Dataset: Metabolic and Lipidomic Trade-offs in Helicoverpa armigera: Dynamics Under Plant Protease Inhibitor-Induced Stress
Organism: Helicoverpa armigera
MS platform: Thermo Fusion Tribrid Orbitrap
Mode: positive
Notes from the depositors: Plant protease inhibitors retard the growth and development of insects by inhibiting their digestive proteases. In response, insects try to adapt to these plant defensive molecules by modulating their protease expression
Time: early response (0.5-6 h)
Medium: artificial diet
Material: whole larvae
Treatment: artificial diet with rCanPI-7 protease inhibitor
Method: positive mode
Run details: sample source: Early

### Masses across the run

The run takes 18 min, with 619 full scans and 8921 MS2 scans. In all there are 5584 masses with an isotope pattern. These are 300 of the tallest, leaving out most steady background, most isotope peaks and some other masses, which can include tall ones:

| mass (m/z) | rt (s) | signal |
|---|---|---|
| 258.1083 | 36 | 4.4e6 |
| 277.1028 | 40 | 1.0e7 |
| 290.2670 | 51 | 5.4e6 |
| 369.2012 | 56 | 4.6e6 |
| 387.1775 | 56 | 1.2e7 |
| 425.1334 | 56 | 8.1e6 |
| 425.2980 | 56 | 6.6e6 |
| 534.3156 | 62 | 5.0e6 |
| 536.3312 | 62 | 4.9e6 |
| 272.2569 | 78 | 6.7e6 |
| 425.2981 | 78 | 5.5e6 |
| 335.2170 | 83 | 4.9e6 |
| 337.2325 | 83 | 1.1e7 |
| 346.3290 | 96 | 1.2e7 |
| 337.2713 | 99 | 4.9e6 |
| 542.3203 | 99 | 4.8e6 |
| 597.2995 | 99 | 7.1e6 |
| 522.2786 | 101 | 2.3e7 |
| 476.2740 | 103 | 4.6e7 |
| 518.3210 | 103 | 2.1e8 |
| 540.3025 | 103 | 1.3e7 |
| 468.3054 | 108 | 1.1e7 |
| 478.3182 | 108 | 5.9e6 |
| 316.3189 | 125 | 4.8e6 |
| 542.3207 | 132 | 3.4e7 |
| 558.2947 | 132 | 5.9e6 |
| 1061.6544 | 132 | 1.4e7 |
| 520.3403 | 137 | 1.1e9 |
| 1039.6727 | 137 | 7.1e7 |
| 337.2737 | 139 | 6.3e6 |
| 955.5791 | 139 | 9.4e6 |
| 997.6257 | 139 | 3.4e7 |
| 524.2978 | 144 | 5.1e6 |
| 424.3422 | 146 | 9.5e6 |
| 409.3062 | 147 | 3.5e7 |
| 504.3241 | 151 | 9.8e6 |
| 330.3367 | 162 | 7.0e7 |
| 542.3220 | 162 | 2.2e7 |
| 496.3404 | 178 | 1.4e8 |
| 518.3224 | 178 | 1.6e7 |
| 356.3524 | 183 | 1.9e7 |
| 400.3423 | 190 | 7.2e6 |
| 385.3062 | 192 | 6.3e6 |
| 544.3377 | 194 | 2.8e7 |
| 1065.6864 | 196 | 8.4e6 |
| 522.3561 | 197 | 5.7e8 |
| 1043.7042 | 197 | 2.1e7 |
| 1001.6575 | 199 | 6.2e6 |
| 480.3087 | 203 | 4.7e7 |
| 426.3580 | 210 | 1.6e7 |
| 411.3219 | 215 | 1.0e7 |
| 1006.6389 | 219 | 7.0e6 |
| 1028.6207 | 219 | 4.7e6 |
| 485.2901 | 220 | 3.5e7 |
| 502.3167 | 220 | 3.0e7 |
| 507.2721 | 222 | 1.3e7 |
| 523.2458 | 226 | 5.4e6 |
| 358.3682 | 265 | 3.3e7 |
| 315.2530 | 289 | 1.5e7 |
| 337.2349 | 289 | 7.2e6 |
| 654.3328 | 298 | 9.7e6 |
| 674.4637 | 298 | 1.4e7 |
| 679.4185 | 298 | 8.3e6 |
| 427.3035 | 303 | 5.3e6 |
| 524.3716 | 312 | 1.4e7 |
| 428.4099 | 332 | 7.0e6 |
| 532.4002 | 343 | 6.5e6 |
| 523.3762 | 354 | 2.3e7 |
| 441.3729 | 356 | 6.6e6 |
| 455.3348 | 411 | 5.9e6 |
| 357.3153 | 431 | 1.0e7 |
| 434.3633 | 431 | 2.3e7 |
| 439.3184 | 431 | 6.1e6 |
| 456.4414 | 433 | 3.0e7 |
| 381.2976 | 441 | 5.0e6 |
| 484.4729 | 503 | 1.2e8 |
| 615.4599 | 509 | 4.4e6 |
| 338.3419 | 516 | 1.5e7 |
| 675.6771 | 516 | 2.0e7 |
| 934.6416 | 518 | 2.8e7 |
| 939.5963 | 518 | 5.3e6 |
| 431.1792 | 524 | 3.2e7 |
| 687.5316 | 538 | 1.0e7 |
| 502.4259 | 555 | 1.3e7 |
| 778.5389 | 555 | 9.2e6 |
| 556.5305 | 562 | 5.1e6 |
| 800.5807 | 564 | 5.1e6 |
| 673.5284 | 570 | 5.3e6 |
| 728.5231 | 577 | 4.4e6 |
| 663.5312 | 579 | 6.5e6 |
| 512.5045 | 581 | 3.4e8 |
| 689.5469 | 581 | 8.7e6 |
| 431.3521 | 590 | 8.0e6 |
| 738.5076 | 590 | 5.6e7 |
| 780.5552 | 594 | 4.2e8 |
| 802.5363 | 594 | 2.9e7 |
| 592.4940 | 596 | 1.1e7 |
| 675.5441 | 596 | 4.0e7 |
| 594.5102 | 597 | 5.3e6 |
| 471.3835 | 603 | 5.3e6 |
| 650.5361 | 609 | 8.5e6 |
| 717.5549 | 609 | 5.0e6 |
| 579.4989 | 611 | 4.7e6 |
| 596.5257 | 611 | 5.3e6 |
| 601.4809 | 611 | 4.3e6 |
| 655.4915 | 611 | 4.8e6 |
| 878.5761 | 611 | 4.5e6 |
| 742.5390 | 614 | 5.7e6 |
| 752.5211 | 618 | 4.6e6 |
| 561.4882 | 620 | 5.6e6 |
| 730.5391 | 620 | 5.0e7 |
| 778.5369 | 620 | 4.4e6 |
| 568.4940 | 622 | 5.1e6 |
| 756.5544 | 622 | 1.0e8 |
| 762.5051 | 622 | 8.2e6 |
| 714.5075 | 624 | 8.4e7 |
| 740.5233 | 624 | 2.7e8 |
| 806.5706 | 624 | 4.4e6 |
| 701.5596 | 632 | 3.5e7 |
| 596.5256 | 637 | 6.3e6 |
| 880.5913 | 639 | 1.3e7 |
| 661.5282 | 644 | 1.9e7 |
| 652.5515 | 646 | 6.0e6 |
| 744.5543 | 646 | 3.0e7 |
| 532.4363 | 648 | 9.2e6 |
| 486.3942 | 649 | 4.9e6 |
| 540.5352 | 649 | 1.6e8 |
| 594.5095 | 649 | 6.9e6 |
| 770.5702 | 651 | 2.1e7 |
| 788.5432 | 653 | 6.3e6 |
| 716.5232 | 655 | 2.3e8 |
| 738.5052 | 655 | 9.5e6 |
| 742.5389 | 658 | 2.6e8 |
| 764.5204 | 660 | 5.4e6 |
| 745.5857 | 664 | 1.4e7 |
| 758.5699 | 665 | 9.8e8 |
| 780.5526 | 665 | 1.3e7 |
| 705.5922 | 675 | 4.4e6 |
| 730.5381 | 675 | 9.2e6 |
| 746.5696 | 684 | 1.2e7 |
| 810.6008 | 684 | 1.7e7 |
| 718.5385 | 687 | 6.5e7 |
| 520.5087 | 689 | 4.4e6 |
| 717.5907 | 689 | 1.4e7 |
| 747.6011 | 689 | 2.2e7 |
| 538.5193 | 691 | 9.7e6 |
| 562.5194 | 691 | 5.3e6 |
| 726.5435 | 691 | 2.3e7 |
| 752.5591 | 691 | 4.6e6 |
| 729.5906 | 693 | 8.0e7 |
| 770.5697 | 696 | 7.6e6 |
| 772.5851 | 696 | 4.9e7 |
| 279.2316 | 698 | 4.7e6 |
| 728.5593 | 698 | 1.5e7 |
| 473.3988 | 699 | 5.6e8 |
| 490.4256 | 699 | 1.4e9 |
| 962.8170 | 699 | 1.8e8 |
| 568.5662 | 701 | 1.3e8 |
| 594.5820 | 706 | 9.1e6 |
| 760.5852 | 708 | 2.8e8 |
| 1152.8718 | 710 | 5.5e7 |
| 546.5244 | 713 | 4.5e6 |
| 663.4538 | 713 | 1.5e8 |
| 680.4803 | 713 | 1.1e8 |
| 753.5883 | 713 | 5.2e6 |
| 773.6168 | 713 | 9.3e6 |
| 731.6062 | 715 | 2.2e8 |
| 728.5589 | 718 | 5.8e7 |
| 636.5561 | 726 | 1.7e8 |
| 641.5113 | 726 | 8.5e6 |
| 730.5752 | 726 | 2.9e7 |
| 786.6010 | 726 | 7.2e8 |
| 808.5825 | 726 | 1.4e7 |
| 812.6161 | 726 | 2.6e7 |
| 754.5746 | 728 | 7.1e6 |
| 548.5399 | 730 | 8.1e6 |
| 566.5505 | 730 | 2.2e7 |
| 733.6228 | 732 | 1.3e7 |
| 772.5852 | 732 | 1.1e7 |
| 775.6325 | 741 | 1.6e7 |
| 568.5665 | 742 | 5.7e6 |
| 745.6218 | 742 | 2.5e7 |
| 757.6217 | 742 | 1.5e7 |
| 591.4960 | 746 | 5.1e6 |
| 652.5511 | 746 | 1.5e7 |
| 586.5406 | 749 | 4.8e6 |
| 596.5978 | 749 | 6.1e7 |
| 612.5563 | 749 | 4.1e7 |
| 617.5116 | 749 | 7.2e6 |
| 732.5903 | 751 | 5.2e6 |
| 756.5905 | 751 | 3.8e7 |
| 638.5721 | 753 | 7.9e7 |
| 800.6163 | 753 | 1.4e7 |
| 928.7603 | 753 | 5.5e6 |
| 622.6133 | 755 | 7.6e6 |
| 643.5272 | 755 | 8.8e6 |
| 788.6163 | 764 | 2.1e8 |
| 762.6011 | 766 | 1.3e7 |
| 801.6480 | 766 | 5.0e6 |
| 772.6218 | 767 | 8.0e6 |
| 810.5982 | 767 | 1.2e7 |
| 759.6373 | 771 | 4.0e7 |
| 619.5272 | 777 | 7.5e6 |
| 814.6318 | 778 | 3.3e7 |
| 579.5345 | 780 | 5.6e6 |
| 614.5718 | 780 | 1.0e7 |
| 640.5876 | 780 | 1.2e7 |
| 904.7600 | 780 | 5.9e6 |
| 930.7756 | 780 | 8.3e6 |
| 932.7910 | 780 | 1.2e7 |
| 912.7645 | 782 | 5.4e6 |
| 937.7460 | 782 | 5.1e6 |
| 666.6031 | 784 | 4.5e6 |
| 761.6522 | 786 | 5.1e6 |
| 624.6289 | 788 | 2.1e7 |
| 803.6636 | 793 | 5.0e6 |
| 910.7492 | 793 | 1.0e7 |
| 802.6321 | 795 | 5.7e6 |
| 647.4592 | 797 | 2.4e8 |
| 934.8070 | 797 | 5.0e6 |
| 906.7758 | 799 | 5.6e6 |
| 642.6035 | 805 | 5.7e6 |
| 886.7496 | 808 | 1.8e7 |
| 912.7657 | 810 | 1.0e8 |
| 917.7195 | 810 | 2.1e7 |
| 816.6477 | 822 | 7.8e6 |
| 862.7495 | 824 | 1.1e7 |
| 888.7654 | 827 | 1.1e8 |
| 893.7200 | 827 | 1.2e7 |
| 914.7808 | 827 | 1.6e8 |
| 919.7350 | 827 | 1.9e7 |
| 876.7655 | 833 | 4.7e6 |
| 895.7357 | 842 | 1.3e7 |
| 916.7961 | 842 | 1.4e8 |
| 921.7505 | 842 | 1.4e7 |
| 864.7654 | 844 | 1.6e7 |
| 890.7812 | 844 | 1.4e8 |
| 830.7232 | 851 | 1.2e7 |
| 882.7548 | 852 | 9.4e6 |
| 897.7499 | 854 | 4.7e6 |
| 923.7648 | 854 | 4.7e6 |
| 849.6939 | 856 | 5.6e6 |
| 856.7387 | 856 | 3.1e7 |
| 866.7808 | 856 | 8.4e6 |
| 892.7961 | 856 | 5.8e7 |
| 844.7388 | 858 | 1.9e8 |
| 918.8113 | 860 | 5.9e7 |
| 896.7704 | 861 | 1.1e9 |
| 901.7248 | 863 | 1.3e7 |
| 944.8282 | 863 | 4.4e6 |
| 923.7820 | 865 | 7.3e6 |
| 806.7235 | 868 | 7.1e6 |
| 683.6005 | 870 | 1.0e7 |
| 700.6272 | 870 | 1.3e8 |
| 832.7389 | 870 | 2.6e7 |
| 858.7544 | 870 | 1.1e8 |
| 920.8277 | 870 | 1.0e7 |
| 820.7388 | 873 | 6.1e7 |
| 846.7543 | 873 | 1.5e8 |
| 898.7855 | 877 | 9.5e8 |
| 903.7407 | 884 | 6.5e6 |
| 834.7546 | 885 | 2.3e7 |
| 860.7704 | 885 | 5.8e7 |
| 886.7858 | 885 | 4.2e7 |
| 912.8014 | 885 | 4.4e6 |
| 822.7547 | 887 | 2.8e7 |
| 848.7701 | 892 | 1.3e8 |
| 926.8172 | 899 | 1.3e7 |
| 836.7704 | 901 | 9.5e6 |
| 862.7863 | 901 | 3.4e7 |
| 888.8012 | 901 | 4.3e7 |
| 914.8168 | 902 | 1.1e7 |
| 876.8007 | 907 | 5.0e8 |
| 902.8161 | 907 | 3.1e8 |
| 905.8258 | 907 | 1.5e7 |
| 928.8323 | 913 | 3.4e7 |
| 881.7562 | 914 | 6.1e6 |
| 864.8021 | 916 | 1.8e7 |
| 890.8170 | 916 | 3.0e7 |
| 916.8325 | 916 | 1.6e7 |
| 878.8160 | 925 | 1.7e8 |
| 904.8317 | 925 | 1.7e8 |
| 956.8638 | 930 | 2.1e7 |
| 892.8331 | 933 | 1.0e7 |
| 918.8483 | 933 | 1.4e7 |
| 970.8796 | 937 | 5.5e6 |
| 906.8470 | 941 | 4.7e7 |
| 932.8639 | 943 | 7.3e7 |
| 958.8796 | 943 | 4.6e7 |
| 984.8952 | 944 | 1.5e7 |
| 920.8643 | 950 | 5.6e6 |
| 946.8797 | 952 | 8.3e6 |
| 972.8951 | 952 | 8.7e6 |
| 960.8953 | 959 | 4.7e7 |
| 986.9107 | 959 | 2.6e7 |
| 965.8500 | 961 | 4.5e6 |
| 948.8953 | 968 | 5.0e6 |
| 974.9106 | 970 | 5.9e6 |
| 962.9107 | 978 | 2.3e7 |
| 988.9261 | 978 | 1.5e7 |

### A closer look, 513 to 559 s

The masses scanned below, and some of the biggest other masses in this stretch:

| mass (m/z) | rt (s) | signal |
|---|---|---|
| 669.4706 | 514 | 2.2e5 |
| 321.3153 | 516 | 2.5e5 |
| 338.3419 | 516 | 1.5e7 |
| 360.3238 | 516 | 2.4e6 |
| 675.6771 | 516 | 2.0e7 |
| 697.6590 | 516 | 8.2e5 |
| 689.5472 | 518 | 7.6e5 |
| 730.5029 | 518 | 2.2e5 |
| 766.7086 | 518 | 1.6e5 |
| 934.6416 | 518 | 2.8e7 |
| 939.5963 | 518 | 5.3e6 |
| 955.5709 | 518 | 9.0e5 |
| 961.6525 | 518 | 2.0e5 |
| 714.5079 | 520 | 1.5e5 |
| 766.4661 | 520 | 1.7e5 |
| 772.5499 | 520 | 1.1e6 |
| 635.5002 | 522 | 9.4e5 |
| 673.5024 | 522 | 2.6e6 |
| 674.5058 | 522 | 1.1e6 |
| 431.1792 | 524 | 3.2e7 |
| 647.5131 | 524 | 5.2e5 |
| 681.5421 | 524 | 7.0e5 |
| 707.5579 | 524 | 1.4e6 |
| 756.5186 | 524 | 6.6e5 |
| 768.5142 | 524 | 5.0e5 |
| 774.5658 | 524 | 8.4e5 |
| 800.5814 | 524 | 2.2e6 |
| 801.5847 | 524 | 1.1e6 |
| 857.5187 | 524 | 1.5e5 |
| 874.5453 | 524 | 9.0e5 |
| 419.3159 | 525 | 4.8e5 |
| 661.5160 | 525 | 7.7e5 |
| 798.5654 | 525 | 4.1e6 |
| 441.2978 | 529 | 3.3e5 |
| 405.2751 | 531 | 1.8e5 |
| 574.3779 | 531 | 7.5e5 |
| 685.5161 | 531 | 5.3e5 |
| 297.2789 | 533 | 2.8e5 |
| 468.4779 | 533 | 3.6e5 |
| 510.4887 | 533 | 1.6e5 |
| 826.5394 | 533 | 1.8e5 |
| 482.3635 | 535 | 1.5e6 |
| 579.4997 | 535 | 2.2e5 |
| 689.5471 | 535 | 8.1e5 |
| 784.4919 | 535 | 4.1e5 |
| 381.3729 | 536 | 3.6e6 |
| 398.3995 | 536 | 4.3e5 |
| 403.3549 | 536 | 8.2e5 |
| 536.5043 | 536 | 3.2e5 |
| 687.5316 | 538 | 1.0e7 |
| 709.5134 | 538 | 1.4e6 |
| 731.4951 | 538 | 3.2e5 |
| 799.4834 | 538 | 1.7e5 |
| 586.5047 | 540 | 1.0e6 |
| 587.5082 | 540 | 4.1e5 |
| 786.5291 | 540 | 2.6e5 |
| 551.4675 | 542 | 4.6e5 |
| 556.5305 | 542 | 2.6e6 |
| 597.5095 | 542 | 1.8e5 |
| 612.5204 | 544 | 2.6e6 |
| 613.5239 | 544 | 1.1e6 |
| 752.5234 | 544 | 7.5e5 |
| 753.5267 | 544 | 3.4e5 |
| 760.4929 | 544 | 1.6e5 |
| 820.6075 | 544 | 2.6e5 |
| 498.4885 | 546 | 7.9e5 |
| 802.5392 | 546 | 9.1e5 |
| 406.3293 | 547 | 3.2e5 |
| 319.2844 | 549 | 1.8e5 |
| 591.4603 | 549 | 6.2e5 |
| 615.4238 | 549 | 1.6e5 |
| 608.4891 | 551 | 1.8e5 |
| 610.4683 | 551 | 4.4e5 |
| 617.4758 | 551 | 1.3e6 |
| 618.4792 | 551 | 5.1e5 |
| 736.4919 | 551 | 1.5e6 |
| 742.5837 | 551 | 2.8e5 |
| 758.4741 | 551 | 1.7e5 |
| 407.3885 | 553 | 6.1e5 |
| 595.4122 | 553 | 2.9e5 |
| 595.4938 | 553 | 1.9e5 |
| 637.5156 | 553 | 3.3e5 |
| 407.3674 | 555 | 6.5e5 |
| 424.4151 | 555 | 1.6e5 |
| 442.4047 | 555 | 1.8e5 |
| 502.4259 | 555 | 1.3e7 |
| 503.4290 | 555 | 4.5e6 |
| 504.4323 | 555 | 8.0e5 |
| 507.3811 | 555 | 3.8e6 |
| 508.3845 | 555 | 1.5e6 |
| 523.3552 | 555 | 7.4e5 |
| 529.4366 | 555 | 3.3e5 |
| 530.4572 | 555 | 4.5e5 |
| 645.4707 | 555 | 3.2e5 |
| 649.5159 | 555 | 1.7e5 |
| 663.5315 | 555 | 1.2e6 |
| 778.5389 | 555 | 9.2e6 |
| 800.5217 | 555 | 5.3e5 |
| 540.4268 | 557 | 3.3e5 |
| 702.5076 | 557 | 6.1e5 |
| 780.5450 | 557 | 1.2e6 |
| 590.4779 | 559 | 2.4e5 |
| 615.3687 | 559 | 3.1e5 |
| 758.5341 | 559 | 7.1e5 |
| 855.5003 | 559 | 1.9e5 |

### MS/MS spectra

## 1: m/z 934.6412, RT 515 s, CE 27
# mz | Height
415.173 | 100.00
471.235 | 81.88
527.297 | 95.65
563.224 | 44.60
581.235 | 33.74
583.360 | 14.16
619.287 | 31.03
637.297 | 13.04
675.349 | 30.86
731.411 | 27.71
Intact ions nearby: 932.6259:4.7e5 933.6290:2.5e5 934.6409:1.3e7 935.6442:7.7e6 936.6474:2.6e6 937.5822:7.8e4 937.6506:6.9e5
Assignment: Tentatively CC(C)(C)c1cc(CCC(=O)OCC(CO)(COC(=O)CCc2cc(C(C)(C)C)c(O)c(C(C)(C)C)c2)COC(=O)CCc2cc(C(C)(C)C)c(O)c(C(C)(C)C)c2)cc(C(C)(C)C)c1O (C56H84O10, [M+NH4]+).
Candidates for C56H84O10 [M+NH4]+, with the chance of each:
- CC(C)(C)c1cc(CCC(=O)OCC(CO)(COC(=O)CCc2cc(C(C)(C)C)c(O)c(C(C)(C)C)c2)COC(=O)CCc2cc(C(C)(C)C)c(O)c(C(C)(C)C)c2)cc(C(C)(C)C)c1O, p=0.70
- not listed, p=0.30
Peaks:
- 637.297 C36H45O10+
- 583.360 C35H51O7+
- 581.235 C32H37O10+
- 527.297 C31H43O7+
- 471.235 C27H35O7+
- 415.173 C23H27O7+

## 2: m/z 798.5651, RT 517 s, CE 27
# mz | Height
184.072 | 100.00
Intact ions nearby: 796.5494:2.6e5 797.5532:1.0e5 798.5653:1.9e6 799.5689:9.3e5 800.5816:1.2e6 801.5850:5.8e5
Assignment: [M+H]+ of PC 36:4;O, C44H80NO9P.
Peaks:
- 184.072 C5H15NO4P+

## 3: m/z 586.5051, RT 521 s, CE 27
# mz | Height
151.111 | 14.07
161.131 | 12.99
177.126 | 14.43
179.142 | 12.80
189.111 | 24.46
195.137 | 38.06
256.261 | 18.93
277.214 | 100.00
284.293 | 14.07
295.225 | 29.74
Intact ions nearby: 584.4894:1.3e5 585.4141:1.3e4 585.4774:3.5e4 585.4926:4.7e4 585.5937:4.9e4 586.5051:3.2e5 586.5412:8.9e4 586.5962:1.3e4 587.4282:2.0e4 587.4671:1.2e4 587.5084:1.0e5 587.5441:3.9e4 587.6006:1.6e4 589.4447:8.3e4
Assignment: Ion C34H68NO6+, likely [M+NH4]+ of C34H64O6; structure open.
Peaks:
- 295.225 C18H31O3+
- 284.293 C18H38NO+
- 277.214 C18H29O2+
- 256.261 C16H34NO+
- 195.137 C12H19O2+
- 189.111 C9H17O4+
- 179.142 C12H19O+
- 177.126 C12H17O+
- 161.131 C12H17+
- 151.111 C10H15O+

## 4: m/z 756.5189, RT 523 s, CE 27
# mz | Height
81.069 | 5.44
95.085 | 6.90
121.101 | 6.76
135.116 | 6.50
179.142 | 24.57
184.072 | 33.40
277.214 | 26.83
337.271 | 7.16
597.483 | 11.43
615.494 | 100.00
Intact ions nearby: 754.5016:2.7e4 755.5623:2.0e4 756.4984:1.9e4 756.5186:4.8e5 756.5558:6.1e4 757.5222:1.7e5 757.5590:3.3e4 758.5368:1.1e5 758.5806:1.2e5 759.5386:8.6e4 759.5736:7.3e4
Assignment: The ion is C41H75NO9P+. Likely class: Glycerophospholipids.
Peaks:
- 615.494 C39H67O5+
- 337.271 C21H37O3+
- 277.214 C18H29O2+
- 184.072 C5H15NO4P+
- 179.142 C12H19O+
- 135.116 C10H15+
- 121.101 C9H13+
- 95.085 C7H11+
- 81.069 C6H9+

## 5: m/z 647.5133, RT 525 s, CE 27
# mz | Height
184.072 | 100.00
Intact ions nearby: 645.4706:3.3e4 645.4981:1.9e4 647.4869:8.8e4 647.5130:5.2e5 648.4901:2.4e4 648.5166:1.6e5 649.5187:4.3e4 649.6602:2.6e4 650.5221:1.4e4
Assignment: Ion C35H72N2O6P+, likely [M+H]+ of C35H71N2O6P; structure open. Likely class: Sphingolipids.
Peaks:
- 184.072 C5H15NO4P+

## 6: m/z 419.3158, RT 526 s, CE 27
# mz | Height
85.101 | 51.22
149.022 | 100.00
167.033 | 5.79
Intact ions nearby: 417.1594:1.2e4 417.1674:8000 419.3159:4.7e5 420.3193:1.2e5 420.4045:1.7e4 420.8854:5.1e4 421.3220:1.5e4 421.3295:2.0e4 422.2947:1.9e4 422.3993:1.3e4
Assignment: [M+H]+ of C26H42O4; a weak lead is Diisononyl phthalate, CC(C)CCCCCCOC(=O)c1ccccc1C(=O)OCCCCCCC(C)C or something close to it. Likely class: Benzene and substituted derivatives.
Peaks:
- 167.033 C8H7O4+
- 149.022 C8H5O3+
- 85.101 C6H13+

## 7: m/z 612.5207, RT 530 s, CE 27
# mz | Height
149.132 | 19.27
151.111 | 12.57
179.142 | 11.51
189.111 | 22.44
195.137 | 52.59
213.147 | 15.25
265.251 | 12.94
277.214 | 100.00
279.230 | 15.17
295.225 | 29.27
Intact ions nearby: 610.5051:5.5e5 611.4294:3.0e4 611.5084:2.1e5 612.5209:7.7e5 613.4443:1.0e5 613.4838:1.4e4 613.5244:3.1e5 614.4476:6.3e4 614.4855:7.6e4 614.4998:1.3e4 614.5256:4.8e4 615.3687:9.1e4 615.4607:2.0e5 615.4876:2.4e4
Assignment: Ion C36H70NO6+, likely [M+NH4]+ of C36H66O6; structure open.
Peaks:
- 295.225 C18H31O3+
- 279.230 C18H31O2+
- 277.214 C18H29O2+
- 265.251 C18H33O+
- 213.147 C12H21O3+
- 195.137 C12H19O2+
- 189.111 C9H17O4+
- 179.142 C12H19O+
- 151.111 C10H15O+
- 149.132 C11H17+

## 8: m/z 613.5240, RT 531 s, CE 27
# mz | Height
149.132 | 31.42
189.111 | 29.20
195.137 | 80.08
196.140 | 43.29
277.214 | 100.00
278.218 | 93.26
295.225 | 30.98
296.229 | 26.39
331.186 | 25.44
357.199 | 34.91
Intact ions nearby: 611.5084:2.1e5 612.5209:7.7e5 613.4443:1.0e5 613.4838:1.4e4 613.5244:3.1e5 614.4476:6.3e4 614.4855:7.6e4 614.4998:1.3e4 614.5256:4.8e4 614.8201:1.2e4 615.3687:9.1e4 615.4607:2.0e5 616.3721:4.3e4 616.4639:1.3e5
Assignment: Ion C36H70NO6+, likely [M+NH4]+ of C36H66O6; structure open. What was isolated is the M+1 isotope of that ion.

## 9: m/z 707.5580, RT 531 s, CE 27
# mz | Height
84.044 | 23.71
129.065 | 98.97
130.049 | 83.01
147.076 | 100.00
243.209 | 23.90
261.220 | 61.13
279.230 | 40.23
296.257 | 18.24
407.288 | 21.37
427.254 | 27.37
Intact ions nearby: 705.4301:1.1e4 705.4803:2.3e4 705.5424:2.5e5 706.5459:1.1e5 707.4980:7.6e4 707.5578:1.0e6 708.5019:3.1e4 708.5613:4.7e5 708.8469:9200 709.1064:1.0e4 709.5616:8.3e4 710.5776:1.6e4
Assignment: Best ion formula, uncertain: C41H75N2O7+.
Peaks:
- 427.254 C22H37NO7+•
- 407.288 C23H39N2O4+
- 296.257 C18H34NO2+
- 279.230 C18H31O2+
- 261.220 C18H29O+
- 243.209 C18H27+
- 147.076 C5H11N2O3+
- 130.049 C5H8NO3+
- 129.065 C5H9N2O2+
- 84.044 C4H6NO+

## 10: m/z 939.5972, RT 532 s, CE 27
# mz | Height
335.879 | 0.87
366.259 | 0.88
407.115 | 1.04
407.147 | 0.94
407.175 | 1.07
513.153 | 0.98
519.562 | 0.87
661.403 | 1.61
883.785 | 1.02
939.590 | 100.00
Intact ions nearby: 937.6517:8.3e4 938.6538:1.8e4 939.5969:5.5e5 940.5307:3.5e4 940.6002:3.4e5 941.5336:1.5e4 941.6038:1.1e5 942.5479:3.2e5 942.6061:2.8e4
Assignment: This mass peaks at the same time as that of scan 1, and the two masses fit one molecule, C56H84O10, as [M+NH4]+ there and [M+Na]+ here. So this ion is probably C56H84NaO10+.

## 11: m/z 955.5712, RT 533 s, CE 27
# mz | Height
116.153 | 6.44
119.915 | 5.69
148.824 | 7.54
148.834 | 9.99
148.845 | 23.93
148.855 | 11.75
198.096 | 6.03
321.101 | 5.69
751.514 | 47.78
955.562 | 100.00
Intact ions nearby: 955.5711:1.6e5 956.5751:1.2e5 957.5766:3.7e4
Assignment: This mass peaks at the same time as that of scan 1, and together they fit one molecule, C56H84O10, as [M+NH4]+ there and [M+K]+ here. That would make the ion C56H84KO10+.

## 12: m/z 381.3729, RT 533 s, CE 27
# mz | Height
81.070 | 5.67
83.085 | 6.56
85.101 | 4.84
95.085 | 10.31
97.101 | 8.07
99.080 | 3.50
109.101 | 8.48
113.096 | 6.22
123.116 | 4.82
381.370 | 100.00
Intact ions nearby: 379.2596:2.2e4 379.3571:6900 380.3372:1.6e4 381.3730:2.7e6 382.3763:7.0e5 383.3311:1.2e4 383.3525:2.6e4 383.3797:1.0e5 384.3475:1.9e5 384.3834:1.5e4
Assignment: The ion is C25H49O2+.
Peaks:
- 381.370 precursor
- 123.116 C9H15+
- 113.096 C7H13O+
- 109.101 C8H13+
- 99.080 C6H11O+
- 97.101 C7H13+
- 95.085 C7H11+
- 85.101 C6H13+
- 83.085 C6H11+
- 81.070 C6H9+

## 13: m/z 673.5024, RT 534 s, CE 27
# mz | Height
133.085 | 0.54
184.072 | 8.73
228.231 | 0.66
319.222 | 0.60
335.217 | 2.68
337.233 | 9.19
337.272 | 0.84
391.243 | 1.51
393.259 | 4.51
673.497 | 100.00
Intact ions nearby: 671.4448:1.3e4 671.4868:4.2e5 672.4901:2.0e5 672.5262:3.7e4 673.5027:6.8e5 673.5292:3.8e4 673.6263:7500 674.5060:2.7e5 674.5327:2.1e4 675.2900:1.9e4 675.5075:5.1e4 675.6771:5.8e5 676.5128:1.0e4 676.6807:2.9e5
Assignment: Fragments with one fitting formula: 133.085 C6H13O3+. Ranked ion formulas (unconfirmed): C39H70NaO7+, score 0.15. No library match.

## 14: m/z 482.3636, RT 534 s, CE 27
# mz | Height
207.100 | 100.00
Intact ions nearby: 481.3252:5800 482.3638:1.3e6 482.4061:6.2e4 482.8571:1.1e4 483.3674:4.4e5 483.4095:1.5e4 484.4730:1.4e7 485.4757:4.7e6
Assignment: Formula only (level 4): ion C31H48NO3+; adduct uncertain.
Peaks:
- 207.100 C12H15O3+

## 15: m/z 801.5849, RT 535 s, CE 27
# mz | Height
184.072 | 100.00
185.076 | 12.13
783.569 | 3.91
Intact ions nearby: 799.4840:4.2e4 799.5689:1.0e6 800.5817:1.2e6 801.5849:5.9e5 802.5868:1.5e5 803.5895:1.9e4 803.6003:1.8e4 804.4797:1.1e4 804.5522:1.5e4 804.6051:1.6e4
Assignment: Probably PC 36:3;O, C44H82NO9P, as [M+H]+. What was isolated is the M+1 isotope of that ion.

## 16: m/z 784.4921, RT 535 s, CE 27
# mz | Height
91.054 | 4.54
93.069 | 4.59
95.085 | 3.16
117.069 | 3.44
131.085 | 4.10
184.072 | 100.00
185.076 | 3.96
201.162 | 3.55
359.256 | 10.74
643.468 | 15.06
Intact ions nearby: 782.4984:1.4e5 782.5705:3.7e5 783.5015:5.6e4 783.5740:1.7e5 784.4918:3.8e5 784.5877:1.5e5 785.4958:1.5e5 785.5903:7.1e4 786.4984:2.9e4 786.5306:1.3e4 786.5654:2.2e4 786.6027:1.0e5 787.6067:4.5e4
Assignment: The ion is C45H71NO8P+. Likely class: Glycerophospholipids.
Peaks:
- 643.468 C43H63O4+
- 359.256 C23H35O3+
- 184.072 C5H15NO4P+
- 131.085 C10H11+
- 93.069 C7H9+
- 91.054 C7H7+

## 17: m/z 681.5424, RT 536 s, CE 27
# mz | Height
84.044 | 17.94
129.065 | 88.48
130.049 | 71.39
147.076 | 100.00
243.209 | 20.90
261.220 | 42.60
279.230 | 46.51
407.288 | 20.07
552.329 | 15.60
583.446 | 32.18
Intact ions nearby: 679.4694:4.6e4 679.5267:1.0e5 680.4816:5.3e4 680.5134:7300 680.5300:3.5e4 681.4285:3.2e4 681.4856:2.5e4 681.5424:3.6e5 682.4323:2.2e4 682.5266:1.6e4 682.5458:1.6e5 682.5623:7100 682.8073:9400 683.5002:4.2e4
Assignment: Best ion formula, uncertain: C39H73N2O7+.
Peaks:
- 407.288 C23H39N2O4+
- 279.230 C18H31O2+
- 261.220 C18H29O+
- 243.209 C18H27+
- 147.076 C5H11N2O3+
- 130.049 C5H8NO3+
- 129.065 C5H9N2O2+
- 84.044 C4H6NO+

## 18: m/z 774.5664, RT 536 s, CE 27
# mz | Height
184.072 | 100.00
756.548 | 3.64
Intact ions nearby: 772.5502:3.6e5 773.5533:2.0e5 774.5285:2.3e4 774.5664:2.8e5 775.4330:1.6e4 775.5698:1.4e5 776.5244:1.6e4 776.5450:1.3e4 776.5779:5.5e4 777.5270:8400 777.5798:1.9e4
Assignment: Ion C42H81NO9P+, likely [M+H]+ of C42H80NO9P; structure open. Likely class: Glycerophospholipids.
Peaks:
- 184.072 C5H15NO4P+

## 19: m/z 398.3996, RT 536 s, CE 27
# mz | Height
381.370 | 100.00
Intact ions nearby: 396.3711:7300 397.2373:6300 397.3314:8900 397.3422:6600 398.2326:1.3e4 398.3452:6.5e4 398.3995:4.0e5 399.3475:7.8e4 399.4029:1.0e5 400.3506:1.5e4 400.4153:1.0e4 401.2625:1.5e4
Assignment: Elutes with scan 12, and the two masses fit one molecule, C25H48O2, as [M+H]+ there and [M+NH4]+ here. So this ion is probably C25H52NO2+.
Candidates for C25H48O2 [M+NH4]+, with the chance of each:
- CCC(=O)CCCCCCCCCCCCCCCCCCCCC(C)=O (in silico), p=0.07
- 4,6-Pentacosanedione, CCCCCCCCCCCCCCCCCCCC(=O)CC(=O)CCC, p=0.06
- 6,8-Pentacosanedione, CCCCCCCCCCCCCCCCCC(=O)CC(=O)CCCCC, p=0.05
- not listed, p=0.82
Peaks:
- 381.370 C25H49O2+

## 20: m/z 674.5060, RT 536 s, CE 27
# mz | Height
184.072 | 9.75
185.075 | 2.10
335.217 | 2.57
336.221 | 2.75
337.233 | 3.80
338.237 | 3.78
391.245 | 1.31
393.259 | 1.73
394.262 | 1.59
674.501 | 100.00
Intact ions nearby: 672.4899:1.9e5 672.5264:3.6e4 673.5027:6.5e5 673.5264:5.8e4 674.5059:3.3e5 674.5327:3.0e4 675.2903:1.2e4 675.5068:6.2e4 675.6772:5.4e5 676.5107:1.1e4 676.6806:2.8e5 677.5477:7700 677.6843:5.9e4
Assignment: No confident formula. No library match.

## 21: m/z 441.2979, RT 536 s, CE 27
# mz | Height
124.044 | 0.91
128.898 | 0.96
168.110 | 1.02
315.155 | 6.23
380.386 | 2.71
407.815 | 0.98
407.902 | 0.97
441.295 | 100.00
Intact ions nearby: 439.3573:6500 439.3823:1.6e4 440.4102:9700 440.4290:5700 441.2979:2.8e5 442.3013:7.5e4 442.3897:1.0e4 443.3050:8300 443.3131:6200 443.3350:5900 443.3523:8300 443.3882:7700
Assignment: Comes out with scan 6, and the two masses fit one molecule, C26H42O4, as [M+H]+ there and [M+Na]+ here. The ion is then C26H42NaO4+.

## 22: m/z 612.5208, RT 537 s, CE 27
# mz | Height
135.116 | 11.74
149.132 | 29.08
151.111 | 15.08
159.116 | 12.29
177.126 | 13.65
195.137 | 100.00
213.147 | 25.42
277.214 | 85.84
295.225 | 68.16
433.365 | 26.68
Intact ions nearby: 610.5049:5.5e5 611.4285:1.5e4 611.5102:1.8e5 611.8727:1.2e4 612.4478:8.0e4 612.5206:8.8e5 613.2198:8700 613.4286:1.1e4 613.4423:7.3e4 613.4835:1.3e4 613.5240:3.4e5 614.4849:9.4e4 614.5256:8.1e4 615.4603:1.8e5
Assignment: Ion C36H70NO6+, likely [M+NH4]+ of C36H66O6; structure open.
Peaks:
- 295.225 C18H31O3+
- 277.214 C18H29O2+
- 213.147 C12H21O3+
- 195.137 C12H19O2+
- 177.126 C12H17O+
- 159.116 C12H15+
- 151.111 C10H15O+
- 149.132 C11H17+
- 135.116 C10H15+

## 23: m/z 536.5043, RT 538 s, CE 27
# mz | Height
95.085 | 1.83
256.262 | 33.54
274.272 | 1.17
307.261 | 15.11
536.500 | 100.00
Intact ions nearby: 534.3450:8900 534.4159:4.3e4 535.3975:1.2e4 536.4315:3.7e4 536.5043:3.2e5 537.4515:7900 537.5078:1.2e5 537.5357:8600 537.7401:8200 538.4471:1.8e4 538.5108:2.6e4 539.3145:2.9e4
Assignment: The ion is C34H66NO3+. Likely class: Fatty Acyls.
Candidates for C34H65NO3 [M+H]+, with the chance of each:
- CCCCCC=CCC=CCCCCCCCC(=O)OCCN(CCO)CCCCCCCCCCCC (in silico), p=0.16
- not listed, p=0.84
Peaks:
- 536.500 precursor
- 307.261 C20H35O2+
- 256.262 C16H34NO+
- 95.085 C7H11+

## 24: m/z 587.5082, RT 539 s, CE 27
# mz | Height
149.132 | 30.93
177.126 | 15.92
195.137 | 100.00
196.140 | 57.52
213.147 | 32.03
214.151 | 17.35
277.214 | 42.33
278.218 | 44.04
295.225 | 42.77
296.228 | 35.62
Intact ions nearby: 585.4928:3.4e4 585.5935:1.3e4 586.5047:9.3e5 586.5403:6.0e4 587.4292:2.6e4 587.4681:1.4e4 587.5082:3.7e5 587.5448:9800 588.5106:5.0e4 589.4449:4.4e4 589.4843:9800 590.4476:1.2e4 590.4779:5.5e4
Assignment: Ion C34H68NO6+, likely [M+NH4]+ of C34H64O6; structure open. Likely class: Fatty Acyls. What was isolated is the M+1 isotope of that ion.

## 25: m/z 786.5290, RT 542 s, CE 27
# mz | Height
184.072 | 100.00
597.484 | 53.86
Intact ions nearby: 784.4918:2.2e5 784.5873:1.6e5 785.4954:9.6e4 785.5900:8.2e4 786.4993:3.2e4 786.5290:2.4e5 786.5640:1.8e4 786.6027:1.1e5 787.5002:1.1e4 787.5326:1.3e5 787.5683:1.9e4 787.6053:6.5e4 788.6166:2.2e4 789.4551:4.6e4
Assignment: Best ion formula, uncertain: C42H77NO10P+.
Peaks:
- 184.072 C5H15NO4P+

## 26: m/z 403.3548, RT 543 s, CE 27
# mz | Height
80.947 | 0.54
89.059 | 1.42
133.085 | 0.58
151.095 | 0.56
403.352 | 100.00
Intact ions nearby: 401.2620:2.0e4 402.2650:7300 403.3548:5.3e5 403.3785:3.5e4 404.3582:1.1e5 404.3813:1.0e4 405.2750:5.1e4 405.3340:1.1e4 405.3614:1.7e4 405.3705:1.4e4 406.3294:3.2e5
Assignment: Comes out with scan 12, and together they fit one molecule, C25H48O2, as [M+H]+ there and [M+Na]+ here. The ion is then C25H48NaO2+.

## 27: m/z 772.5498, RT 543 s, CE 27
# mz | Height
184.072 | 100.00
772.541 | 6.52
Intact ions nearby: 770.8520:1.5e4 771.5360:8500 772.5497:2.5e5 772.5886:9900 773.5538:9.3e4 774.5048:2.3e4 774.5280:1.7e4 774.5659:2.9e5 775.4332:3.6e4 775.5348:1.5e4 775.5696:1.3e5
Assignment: Probably PC 34:3;O, C42H78NO9P, as [M+H]+.
Peaks:
- 772.541 precursor
- 184.072 C5H15NO4P+

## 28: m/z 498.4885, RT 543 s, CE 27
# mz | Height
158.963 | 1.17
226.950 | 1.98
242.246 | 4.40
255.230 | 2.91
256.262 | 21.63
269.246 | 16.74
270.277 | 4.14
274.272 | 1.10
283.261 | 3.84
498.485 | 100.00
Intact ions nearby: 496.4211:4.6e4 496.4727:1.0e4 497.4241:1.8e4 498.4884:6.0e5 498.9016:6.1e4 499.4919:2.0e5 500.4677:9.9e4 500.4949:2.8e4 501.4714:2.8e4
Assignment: Level 4: C31H64NO3+.
Peaks:
- 498.485 precursor
- 283.261 C18H35O2+
- 274.272 C16H36NO2+
- 270.277 C17H36NO+
- 269.246 C17H33O2+
- 256.262 C16H34NO+
- 255.230 C16H31O2+
- 242.246 C15H32NO+

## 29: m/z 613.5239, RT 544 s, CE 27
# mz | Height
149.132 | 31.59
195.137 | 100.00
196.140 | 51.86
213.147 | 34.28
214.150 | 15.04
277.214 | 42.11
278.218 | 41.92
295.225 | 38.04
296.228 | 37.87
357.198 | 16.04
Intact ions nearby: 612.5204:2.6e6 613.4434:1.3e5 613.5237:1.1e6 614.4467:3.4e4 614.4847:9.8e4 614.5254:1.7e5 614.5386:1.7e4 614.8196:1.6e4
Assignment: Best ion formula, uncertain: C36H70NO6+. What was isolated is the M+1 isotope of that ion.

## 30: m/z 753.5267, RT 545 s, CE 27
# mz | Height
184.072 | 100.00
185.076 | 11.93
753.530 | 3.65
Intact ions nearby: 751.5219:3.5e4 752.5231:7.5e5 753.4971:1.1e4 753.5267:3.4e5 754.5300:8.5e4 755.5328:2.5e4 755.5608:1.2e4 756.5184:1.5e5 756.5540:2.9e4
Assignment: Probably PC 34:5, C42H74NO8P, as [M+H]+. What was isolated is the M+1 isotope of that ion.

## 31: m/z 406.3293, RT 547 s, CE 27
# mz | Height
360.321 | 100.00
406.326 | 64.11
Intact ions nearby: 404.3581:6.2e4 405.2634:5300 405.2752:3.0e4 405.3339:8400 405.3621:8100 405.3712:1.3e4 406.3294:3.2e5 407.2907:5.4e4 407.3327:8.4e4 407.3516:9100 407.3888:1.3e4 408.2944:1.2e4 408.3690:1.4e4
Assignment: The ion is C23H45NNaO3+. This scan alone may not settle the call.
Candidates for C23H45NO3 [M+Na]+, with the chance of each:
- Serinolamide A, CCCCCCCCCCCCCC=CCCC(=O)N(C)C(CO)COC, p=0.18
- 11-(dodecanoylamino)undecanoic acid, CCCCCCCCCCCC(=O)NCCCCCCCCCCC(=O)O, p=0.03
- not listed, p=0.79
Peaks:
- 406.326 precursor
- 360.321 C22H43NNaO+

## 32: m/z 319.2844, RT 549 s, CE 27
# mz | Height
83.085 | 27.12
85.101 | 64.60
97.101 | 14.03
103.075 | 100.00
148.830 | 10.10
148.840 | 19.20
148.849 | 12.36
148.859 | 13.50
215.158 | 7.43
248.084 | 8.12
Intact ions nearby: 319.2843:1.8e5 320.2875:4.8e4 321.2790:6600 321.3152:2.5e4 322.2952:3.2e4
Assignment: Best ion formula, uncertain: C18H39O4+.
Peaks:
- 103.075 C5H11O2+
- 97.101 C7H13+
- 85.101 C6H13+
- 83.085 C6H11+

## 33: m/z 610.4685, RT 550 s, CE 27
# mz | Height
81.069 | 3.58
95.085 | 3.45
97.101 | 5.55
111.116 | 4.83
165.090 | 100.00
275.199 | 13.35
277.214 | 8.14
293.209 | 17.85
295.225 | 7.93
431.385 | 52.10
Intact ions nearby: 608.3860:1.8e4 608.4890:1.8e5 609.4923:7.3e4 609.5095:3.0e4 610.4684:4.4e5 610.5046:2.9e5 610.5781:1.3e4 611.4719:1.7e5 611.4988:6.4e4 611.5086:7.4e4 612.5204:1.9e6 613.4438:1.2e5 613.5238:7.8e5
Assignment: Ion C35H64NO7+, likely [M+NH4]+ of C35H60O7; structure open. Likely class: Prenol lipids.
Candidates for C35H60O7 [M+NH4]+, with the chance of each:
- Cc1c(C)c2c(c(C)c1OC1OC(CO)C(O)C(O)C1O)CCC(C)(CCCC(C)CCCC(C)CCCC(C)C)O2, p=0.47
- Cc1c(C)c2c(c(C)c1OC1OC(C(O)CO)C(O)C1O)CCC(C)(CCCC(C)CCCC(C)CCCC(C)C)O2, p=0.10
- Cc1cc(COC2OC(CO)C(O)C(O)C2O)c(C)c2c1CCC(C)(CCCC(C)CCCC(C)CCCC(C)C)O2, p=0.07
- Cc1c(C)c2c(c(C)c1OC(=O)OCC(CO)(CO)CO)CCC(C)(CCCC(C)CCCC(C)CCCC(C)C)O2, p=0.05
- Cc1c(C)c2c(c(C)c1OC(=O)OCC(O)C(C)(O)CO)CCC(C)(CCCC(C)CCCC(C)CCCC(C)C)O2, p=0.03
- not listed, p=0.28
Peaks:
- 431.385 C29H51O2+
- 295.225 C18H31O3+
- 293.209 C18H29O3+
- 277.214 C18H29O2+
- 275.199 C18H27O2+
- 165.090 C10H13O2+
- 111.116 C8H15+
- 97.101 C7H13+

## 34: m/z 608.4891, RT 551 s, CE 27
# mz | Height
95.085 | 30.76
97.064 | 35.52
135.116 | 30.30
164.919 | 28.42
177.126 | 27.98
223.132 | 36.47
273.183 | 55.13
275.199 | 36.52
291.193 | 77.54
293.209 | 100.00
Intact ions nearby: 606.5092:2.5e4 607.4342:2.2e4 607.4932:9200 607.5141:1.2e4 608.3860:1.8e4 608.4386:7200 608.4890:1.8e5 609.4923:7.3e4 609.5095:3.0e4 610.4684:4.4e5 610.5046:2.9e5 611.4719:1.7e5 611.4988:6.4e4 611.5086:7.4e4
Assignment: Fragments with one fitting formula: 135.116 C10H15+, 97.064 C6H9O+, 95.085 C7H11+. No confident formula. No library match.

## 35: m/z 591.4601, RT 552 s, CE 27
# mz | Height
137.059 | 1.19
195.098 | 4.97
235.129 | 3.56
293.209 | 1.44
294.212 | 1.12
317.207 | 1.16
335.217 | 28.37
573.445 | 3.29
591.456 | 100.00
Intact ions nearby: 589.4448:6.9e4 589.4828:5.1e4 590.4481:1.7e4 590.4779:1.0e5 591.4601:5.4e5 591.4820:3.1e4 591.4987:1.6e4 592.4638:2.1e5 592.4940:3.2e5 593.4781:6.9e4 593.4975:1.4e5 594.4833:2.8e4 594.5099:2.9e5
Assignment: Ion C34H64NaO6+, likely [M+Na]+ of C34H64O6; structure open. This ion alone may not settle the call.
Peaks:
- 591.456 precursor
- 573.445 C34H62NaO5+
- 335.217 C18H32NaO4+
- 317.207 C18H30NaO3+
- 293.209 C18H29O3+
- 235.129 C12H20NaO3+
- 195.098 C9H16NaO3+
- 137.059 C8H9O2+

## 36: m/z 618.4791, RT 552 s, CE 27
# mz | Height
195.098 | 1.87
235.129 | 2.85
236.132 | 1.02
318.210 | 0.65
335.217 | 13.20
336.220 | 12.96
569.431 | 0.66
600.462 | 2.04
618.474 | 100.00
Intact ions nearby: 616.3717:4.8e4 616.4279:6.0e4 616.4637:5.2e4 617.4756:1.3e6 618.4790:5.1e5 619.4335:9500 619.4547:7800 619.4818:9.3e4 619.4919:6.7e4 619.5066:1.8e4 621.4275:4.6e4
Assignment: Ion C36H66NaO6+, likely [M+Na]+ of C36H66O6; structure open. Likely class: Fatty Acyls. What was isolated is the M+1 isotope of that ion.

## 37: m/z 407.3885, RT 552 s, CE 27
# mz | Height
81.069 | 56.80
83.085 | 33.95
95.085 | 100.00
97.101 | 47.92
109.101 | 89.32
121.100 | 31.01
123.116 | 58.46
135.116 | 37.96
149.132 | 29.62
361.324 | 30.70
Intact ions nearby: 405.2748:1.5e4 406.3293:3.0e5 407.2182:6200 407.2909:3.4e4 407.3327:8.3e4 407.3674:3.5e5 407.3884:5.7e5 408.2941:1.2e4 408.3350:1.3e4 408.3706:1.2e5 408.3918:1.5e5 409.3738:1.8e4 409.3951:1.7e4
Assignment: Best ion formula, uncertain: C27H51O2+. The call may need more than this one scan.
Peaks:
- 149.132 C11H17+
- 135.116 C10H15+
- 123.116 C9H15+
- 121.100 C9H13+
- 109.101 C8H13+
- 97.101 C7H13+
- 95.085 C7H11+
- 83.085 C6H11+
- 81.069 C6H9+

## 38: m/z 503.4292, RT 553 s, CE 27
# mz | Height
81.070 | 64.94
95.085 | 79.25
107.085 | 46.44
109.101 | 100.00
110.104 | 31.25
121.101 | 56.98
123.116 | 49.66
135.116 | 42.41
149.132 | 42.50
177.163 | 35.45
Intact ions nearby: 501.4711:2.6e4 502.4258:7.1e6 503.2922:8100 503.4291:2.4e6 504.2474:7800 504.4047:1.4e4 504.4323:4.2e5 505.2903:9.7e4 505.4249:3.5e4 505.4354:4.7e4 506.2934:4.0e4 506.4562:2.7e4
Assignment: Ion C32H56NO3+, likely [M+NH4]+ of C32H52O3; structure open. What was isolated is the M+1 isotope of that ion.

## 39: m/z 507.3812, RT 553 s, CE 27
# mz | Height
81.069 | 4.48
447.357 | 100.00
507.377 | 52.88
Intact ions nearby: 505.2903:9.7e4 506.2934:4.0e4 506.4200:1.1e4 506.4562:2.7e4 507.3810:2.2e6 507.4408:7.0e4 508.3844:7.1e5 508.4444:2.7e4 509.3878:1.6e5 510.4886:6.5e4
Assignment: Ion C32H52NaO3+, likely [M+Na]+ of C32H52O3; structure open. Likely class: Prenol lipids.
Peaks:
- 507.377 precursor
- 447.357 C30H48NaO+
- 81.069 C6H9+

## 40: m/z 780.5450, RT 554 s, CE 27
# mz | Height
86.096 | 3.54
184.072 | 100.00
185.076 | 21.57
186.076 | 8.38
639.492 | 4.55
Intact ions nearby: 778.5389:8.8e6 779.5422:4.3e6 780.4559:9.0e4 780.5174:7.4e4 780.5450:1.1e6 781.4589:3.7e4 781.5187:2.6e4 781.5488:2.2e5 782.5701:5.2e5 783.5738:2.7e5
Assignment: Probably PC 36:6, C44H76NO8P, as [M+H]+. What was isolated is the M+2 isotope of that ion.

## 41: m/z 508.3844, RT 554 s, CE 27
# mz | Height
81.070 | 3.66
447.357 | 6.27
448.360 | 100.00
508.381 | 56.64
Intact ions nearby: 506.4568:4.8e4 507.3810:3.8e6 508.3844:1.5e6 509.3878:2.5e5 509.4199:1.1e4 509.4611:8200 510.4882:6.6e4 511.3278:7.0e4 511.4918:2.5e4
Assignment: The ion is C32H52NaO3+. What was isolated is the M+1 isotope of that ion.

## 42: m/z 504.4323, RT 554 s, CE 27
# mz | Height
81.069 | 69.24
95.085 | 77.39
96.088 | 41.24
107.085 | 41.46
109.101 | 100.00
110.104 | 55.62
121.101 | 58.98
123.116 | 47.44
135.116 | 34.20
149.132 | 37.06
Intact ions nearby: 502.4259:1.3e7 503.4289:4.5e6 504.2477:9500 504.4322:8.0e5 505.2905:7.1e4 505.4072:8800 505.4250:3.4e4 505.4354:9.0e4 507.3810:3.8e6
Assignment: Best ion formula, uncertain: C32H56NO3+. What was isolated is the M+2 isotope of that ion.

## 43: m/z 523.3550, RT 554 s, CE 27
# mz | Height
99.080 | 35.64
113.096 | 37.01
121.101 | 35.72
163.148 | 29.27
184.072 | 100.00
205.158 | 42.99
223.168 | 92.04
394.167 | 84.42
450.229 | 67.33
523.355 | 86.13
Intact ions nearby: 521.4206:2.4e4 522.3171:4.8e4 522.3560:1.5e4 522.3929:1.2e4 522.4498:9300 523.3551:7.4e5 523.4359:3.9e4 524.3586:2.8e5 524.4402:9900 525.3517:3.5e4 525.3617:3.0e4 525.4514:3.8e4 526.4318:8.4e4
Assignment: Elutes with scan 39, and the two masses fit one molecule, C32H52O3, as [M+Na]+ there and [M+K]+ here. Without that clue: Fragments with one fitting formula: 163.148 C12H19+, 121.101 C9H13+, 113.096 C7H13O+, 99.080 C6H11O+. No confident formula. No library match.

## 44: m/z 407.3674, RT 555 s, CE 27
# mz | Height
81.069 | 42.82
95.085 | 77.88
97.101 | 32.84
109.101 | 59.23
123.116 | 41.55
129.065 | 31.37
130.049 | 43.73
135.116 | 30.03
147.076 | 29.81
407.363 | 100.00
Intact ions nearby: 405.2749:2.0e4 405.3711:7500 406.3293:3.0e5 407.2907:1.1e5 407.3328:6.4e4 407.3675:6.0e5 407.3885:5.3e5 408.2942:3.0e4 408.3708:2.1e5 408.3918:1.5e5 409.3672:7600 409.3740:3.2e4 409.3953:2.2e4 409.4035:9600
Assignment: The ion is C30H47+.
Peaks:
- 407.363 precursor
- 135.116 C10H15+
- 123.116 C9H15+
- 109.101 C8H13+
- 97.101 C7H13+
- 95.085 C7H11+
- 81.069 C6H9+

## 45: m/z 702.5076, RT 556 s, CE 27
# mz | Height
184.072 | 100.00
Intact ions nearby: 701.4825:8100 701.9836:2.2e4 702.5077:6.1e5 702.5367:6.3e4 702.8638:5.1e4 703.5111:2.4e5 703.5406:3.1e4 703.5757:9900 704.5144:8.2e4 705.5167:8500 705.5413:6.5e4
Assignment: [M+H]+ of PC 30:2, C38H72NO8P (rule-based lipid annotation).
Peaks:
- 184.072 C5H15NO4P+

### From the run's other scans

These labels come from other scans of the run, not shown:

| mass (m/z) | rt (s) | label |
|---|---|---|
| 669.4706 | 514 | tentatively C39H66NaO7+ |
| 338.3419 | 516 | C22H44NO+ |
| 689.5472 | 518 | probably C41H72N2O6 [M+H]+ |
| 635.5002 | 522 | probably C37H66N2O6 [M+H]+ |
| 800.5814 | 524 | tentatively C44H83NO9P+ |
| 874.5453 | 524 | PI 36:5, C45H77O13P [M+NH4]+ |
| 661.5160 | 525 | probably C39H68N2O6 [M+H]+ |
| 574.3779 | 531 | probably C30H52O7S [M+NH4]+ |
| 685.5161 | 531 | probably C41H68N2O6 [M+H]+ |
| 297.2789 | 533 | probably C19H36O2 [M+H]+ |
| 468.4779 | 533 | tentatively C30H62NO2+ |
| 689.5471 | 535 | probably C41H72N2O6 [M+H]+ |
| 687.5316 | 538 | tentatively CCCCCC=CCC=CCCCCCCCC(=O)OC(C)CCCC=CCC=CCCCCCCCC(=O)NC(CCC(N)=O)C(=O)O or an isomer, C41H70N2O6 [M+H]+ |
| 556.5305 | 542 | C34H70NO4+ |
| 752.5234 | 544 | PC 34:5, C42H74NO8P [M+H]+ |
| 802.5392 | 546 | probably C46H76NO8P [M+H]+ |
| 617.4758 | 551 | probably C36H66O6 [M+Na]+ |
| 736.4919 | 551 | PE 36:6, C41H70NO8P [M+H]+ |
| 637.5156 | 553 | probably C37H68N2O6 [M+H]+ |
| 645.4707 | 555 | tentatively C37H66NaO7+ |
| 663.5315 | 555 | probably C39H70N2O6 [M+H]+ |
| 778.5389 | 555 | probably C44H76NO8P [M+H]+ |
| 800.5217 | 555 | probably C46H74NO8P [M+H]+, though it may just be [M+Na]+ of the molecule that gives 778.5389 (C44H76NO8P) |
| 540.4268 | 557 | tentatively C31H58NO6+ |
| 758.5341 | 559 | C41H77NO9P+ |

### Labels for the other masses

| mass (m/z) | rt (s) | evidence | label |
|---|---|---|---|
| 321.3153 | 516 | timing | probably [M+H-NH3]+ of the molecule that gives 338.3419 (C22H43NO) |
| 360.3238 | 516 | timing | probably [M+Na]+ of the molecule that gives 338.3419 (C22H43NO) |
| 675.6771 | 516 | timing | probably [2M+H]+ of the molecule that gives 338.3419 (C22H43NO) |
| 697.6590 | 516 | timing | probably [2M+Na]+ of the molecule that gives 338.3419 (C22H43NO) |
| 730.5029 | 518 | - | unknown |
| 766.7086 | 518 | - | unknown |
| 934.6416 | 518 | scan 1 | tentatively CC(C)(C)c1cc(CCC(=O)OCC(CO)(COC(=O)CCc2cc(C(C)(C)C)c(O)c(C(C)(C)C)c2)COC(=O)CCc2cc(C(C)(C)C)c(O)c(C(C)(C)C)c2)cc(C(C)(C)C)c1O, C56H84O10 [M+NH4]+, usually a lab contaminant |
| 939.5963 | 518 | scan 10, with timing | probably [M+Na]+ of the molecule that gives 934.6416 (C56H84O10), usually a lab contaminant |
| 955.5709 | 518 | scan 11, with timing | probably [M+K]+ of the molecule that gives 934.6416 (C56H84O10), usually a lab contaminant |
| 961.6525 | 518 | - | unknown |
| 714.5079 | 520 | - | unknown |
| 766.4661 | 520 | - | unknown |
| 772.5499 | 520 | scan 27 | likely PC 34:3;O, C42H78NO9P [M+H]+ |
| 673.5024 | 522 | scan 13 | unknown |
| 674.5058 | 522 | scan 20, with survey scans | probably an isotope peak of 673.5024 |
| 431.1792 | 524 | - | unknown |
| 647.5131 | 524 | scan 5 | probably C35H71N2O6P [M+H]+ |
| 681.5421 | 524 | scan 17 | tentatively C39H73N2O7+ |
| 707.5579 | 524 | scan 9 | tentatively C41H75N2O7+ |
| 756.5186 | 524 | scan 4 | C41H75NO9P+ |
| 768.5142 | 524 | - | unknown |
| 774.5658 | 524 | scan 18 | probably C42H80NO9P [M+H]+ |
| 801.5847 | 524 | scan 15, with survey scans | probably an isotope peak of 800.5814 |
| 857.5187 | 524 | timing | probably [M+H]+ of the molecule that gives 874.5453 (PI 36:5) |
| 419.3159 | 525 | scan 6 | tentatively Diisononyl phthalate or an isomer, C26H42O4 [M+H]+, usually a lab contaminant |
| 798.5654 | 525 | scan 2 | PC 36:4;O, C44H80NO9P [M+H]+ |
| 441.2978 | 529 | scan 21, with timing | probably [M+Na]+ of the molecule that gives 419.3159 (tentatively Diisononyl phthalate or an isomer), usually a lab contaminant |
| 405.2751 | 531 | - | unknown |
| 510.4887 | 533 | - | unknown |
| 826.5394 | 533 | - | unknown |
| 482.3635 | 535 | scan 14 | C31H48NO3+ |
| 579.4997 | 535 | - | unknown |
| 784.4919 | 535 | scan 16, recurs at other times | C45H71NO8P+ (perhaps background, or a peak's tail) |
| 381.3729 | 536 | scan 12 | C25H49O2+, which with 403.3549 and 398.3995 fits [M+H]+ of C25H48O2 |
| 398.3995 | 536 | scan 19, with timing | probably [M+NH4]+ of the molecule that gives 381.3729 (C25H48O2) |
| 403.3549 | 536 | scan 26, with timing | probably [M+Na]+ of the molecule that gives 381.3729 (C25H48O2) |
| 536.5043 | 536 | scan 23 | C34H66NO3+ |
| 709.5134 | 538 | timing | probably [M+Na]+ of the molecule that gives 687.5316 (C41H70N2O6) |
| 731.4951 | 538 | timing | probably [M+2Na-H]+ of the molecule that gives 687.5316 (C41H70N2O6) |
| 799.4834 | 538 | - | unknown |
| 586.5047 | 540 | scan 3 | probably C34H64O6 [M+NH4]+ |
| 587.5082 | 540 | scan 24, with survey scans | probably an isotope peak of 586.5047 |
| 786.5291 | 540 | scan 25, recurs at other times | tentatively C42H77NO10P+ (perhaps background, or a peak's tail) |
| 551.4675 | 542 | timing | probably [M+H-H2O]+ of the molecule that gives 586.5047 (C34H64O6) |
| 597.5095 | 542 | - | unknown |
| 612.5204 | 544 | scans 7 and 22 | probably C36H66O6 [M+NH4]+ |
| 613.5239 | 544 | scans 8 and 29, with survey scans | probably an isotope peak of 612.5204 |
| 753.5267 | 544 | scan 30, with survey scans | probably an isotope peak of 752.5234 |
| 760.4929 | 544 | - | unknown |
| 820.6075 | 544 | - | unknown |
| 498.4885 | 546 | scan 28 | C31H64NO3+ |
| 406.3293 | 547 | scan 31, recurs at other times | probably C23H45NNaO3+ (perhaps background, or a peak's tail) |
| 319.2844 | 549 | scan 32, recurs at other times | tentatively C18H39O4+ (perhaps background, or a peak's tail) |
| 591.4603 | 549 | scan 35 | probably C34H64O6 [M+Na]+ |
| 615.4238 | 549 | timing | probably [M+Na]+ of the molecule that gives 610.4683 (C35H60O7) |
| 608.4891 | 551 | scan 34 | unknown |
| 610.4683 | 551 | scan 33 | probably C35H60O7 [M+NH4]+ |
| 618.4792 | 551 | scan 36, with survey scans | probably an isotope peak of 617.4758 |
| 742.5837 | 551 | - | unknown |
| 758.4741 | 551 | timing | probably [M+Na]+ of the molecule that gives 736.4919 (PE 36:6) |
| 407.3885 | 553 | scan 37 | tentatively C27H51O2+ |
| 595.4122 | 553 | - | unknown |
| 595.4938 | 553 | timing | probably [M+H]+ of the molecule that gives 617.4758 (C36H66O6) |
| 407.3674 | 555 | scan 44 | C30H47+ |
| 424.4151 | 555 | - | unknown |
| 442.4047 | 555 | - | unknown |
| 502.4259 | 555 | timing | probably [M+NH4]+ of the molecule that gives 507.3811 (C32H52O3) |
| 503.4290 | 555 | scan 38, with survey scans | probably an isotope peak of 502.4259 |
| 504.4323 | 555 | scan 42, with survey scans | probably an isotope peak of 502.4259 |
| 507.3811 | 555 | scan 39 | probably C32H52O3 [M+Na]+ |
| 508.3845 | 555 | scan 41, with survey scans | probably an isotope peak of 507.3811 |
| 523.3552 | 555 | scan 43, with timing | probably [M+K]+ of the molecule that gives 507.3811 (C32H52O3) |
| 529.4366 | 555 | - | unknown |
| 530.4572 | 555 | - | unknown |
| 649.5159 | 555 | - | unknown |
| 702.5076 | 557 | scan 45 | PC 30:2, C38H72NO8P [M+H]+ |
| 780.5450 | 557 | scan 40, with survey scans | probably an isotope peak of 778.5389 |
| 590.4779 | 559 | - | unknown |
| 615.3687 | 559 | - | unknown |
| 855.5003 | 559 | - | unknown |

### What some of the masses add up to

- At 516 s, 5 masses probably come from one molecule, C22H43NO: 338.3419 [M+H]+, 360.3238 [M+Na]+, 675.6771 [2M+H]+, 697.6590 [2M+Na]+ and 321.3153 [M+H-NH3]+.
- At 518 s, 3 masses probably come from one molecule, tentatively CC(C)(C)c1cc(CCC(=O)OCC(CO)(COC(=O)CCc2cc(C(C)(C)C)c(O)c(C(C)(C)C)c2)COC(=O)CCc2cc(C(C)(C)C)c(O)c(C(C)(C)C)c2)cc(C(C)(C)C)c1O (C56H84O10), usually a lab contaminant: 934.6416 [M+NH4]+, 939.5963 [M+Na]+ and 955.5709 [M+K]+.
- At 524 s, 2 masses probably come from one molecule, PI 36:5 (C45H77O13P): 874.5453 [M+NH4]+ and 857.5187 [M+H]+.
- At 525 s, 2 masses probably come from one molecule, tentatively Diisononyl phthalate or an isomer (C26H42O4), usually a lab contaminant: 419.3159 [M+H]+ and 441.2978 [M+Na]+.
- At 536 s, 3 masses probably come from one molecule, C25H48O2: 381.3729 [M+H]+, 403.3549 [M+Na]+ and 398.3995 [M+NH4]+.
- At 538 s, 3 masses probably come from one molecule, tentatively CCCCCC=CCC=CCCCCCCCC(=O)OC(C)CCCC=CCC=CCCCCCCCC(=O)NC(CCC(N)=O)C(=O)O or an isomer (C41H70N2O6): 687.5316 [M+H]+, 709.5134 [M+Na]+ and 731.4951 [M+2Na-H]+.
- At 540 s, 2 masses probably come from one molecule, C34H64O6: 586.5047 [M+NH4]+ and 551.4675 [M+H-H2O]+.
- At 551 s, 2 masses probably come from one molecule, PE 36:6 (C41H70NO8P): 736.4919 [M+H]+ and 758.4741 [M+Na]+.
- At 551 s, 2 masses probably come from one molecule, C35H60O7: 610.4683 [M+NH4]+ and 615.4238 [M+Na]+.
- At 551 s, 2 masses probably come from one molecule, C36H66O6: 617.4758 [M+Na]+ and 595.4938 [M+H]+.
- At 555 s, 3 masses probably come from one molecule, C32H52O3: 507.3811 [M+Na]+, 502.4259 [M+NH4]+ and 523.3552 [M+K]+.